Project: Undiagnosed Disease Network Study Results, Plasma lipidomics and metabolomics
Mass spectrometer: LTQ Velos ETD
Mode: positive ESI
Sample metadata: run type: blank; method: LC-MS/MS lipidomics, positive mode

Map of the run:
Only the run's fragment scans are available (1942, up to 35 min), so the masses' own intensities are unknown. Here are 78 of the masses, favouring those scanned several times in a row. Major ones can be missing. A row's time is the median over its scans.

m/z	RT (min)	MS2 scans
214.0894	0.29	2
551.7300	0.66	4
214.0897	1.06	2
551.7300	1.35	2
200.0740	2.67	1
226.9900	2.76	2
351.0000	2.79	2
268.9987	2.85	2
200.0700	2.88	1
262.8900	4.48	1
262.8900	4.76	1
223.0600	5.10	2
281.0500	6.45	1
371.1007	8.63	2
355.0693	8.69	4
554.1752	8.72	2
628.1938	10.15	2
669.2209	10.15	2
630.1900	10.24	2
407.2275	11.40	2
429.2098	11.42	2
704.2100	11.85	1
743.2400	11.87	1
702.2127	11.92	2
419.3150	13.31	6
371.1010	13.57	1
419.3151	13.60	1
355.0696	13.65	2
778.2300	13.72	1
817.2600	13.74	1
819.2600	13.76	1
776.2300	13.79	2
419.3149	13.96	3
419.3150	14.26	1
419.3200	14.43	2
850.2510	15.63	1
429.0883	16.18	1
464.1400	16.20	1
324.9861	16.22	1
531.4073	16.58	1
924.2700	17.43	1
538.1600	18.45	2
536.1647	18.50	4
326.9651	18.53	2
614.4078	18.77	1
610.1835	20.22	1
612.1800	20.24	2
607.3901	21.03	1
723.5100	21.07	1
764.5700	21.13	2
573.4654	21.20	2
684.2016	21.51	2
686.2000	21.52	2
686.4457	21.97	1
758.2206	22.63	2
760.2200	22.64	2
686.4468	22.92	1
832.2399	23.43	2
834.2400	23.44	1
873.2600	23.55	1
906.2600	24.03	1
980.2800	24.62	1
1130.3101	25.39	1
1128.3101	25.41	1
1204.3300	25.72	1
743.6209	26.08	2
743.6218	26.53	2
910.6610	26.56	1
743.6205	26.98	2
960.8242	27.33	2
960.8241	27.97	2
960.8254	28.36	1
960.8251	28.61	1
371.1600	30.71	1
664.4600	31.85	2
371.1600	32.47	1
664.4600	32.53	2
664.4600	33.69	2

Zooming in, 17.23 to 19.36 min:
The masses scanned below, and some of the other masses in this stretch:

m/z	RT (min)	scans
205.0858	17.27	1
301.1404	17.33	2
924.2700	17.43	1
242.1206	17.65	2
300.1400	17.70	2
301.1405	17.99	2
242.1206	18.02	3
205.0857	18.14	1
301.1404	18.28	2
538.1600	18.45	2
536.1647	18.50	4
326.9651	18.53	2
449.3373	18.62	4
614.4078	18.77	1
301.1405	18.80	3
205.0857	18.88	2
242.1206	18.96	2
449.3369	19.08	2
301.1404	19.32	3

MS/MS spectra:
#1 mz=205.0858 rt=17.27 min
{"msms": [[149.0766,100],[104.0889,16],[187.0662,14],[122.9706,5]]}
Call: Best ion formula, uncertain: C12H13O3+. This scan alone may not settle the call. Much of the strong signal is not assigned to this ion.

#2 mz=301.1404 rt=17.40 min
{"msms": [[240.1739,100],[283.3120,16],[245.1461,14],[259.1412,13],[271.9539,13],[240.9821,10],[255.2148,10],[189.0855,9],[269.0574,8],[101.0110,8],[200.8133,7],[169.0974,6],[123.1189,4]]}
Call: Ion formula C16H22NaO4+; adduct and structure open. This ion alone may not settle the call.

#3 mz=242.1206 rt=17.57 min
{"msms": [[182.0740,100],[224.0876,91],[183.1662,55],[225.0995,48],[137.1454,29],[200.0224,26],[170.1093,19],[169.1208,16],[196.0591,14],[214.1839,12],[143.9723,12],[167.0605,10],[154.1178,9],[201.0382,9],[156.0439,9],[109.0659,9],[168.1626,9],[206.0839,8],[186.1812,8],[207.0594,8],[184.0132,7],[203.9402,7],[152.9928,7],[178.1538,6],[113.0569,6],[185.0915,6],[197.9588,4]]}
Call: Best ion formula, uncertain: C12H20NO2S+. Much of the strong signal is not assigned to this ion.

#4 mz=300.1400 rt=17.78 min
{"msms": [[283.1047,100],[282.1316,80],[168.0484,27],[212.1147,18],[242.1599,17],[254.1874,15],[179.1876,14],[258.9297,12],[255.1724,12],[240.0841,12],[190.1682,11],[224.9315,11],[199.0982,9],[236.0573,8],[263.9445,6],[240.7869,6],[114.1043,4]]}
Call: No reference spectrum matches. Formula candidates: C12H23NNaO6+, score 0.22.

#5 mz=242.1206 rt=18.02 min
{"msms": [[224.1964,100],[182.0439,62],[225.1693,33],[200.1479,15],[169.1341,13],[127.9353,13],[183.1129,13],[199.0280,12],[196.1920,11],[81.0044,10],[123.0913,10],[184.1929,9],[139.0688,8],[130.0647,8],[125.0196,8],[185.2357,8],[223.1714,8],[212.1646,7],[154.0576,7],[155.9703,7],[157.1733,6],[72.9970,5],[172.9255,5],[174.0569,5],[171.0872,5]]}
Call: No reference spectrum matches. No confident formula. Low-mass fragments fit 169.1341 C9H17N2O+.

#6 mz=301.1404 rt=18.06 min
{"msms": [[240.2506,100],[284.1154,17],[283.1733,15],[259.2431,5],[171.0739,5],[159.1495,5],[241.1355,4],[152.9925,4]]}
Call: Best ion formula, uncertain: C16H22NaO4+. This scan alone may not settle the call.

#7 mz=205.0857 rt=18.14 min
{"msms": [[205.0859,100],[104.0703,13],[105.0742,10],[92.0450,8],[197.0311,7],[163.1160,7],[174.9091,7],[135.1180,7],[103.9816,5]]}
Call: Best ion formula, uncertain: C12H13O3+. This scan alone may not settle the call.

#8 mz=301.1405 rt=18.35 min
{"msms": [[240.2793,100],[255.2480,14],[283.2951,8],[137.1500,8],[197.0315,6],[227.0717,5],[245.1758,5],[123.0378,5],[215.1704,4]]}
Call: Ion formula C16H22NaO4+; adduct and structure open. This ion alone may not settle the call.

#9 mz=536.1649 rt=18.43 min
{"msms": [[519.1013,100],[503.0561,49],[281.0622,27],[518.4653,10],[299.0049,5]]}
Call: Likely siloxane background ion. This scan alone may not settle the call.

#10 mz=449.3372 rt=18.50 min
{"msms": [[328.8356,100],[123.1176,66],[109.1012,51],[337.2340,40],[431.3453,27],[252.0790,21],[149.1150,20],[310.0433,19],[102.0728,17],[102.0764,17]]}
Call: Best ion formula, uncertain: C26H45N2O4+. This scan alone may not settle the call.

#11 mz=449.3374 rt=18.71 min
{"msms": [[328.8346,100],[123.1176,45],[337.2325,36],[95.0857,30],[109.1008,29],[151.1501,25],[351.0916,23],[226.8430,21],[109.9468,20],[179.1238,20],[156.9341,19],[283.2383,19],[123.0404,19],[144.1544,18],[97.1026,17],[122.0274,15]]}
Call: Best ion formula, uncertain: C26H45N2O4+. This scan alone may not settle the call.

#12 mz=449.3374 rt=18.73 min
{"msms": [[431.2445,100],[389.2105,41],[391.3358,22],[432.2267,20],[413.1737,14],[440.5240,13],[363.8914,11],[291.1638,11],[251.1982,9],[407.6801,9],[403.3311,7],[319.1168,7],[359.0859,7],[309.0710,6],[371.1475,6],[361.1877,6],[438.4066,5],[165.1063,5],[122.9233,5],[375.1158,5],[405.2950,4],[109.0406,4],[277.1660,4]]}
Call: Best ion formula, uncertain: C26H45N2O4+. This scan alone may not settle the call. Much of the strong signal is not assigned to this ion.

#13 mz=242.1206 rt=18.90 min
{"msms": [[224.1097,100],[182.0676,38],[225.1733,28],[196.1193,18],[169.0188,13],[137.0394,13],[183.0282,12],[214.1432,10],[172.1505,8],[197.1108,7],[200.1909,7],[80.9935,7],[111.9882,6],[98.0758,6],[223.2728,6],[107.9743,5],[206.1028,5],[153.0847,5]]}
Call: Likely formula C12H19NO2S ([M+H]+, ion C12H20NO2S+).

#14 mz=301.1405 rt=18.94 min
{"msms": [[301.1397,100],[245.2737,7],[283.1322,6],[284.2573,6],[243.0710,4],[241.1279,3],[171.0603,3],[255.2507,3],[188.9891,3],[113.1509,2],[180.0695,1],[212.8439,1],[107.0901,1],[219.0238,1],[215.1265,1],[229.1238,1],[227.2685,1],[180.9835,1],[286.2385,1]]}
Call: Ion formula C16H22NaO4+; adduct and structure open. This ion alone may not settle the call.

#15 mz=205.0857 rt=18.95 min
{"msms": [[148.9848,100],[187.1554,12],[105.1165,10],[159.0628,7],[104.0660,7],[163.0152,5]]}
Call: Best ion formula, uncertain: C12H13O3+. This scan alone may not settle the call. Much of the strong signal is not assigned to this ion.

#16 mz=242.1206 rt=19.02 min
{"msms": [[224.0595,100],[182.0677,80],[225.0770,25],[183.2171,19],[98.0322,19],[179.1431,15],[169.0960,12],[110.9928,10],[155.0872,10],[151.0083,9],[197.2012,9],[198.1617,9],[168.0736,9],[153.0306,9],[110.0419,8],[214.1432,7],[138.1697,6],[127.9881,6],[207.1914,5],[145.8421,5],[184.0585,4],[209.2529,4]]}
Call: Best ion formula, uncertain: C12H20NO2S+. This scan alone may not settle the call. Much of the strong signal is not assigned to this ion.

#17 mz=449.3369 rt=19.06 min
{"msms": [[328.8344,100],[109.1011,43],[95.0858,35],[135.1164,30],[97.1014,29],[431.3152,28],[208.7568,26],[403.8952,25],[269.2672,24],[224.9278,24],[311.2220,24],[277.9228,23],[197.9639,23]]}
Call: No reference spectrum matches. No confident formula. Low-mass fragments fit 135.1164 C10H15+, 109.1011 C8H13+, 97.1014 C7H13+, 95.0858 C7H11+.

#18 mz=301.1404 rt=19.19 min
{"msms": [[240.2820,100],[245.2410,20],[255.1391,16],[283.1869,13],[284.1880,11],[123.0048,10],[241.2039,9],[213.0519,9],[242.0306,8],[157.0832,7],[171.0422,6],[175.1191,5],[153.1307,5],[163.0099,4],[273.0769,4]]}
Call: Ion formula C16H22NaO4+; adduct and structure open. This ion alone may not settle the call.

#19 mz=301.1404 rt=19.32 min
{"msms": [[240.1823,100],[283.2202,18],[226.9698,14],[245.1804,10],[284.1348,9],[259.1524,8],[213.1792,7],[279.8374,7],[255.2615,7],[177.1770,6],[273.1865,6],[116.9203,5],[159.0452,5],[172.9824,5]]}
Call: Best ion formula, uncertain: C16H22NaO4+. This ion alone may not settle the call.

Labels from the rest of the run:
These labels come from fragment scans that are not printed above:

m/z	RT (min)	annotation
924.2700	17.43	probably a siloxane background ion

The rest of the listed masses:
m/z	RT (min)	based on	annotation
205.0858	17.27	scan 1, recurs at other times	tentatively C12H13O3+ (the spectrum may be mixed) (perhaps background, or a peak's tail)
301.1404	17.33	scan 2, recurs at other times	probably C16H22NaO4+ (perhaps background, or a peak's tail)
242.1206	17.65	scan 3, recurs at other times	tentatively C12H20NO2S+ (the spectrum may be mixed) (perhaps background, or a peak's tail)
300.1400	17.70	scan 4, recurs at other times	not assigned (perhaps background, or a peak's tail)
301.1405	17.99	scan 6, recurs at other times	tentatively C16H22NaO4+ (perhaps background, or a peak's tail)
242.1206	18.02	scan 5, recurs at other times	not assigned (perhaps background, or a peak's tail)
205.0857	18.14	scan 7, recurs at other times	tentatively C12H13O3+ (perhaps background, or a peak's tail)
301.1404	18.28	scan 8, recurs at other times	probably C16H22NaO4+ (perhaps background, or a peak's tail)
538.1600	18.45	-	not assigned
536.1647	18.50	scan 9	probably a siloxane background ion
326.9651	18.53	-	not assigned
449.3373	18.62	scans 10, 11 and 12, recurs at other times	tentatively C26H45N2O4+ (perhaps background, or a peak's tail)
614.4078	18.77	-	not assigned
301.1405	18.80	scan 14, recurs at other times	probably C16H22NaO4+ (perhaps background, or a peak's tail)
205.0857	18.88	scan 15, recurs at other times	tentatively C12H13O3+ (the spectrum may be mixed) (perhaps background, or a peak's tail)
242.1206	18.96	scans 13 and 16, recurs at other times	probably C12H19NO2S [M+H]+ (perhaps background, or a peak's tail)
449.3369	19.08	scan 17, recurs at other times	not assigned (perhaps background, or a peak's tail)
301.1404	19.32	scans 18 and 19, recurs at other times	probably C16H22NaO4+ (perhaps background, or a peak's tail)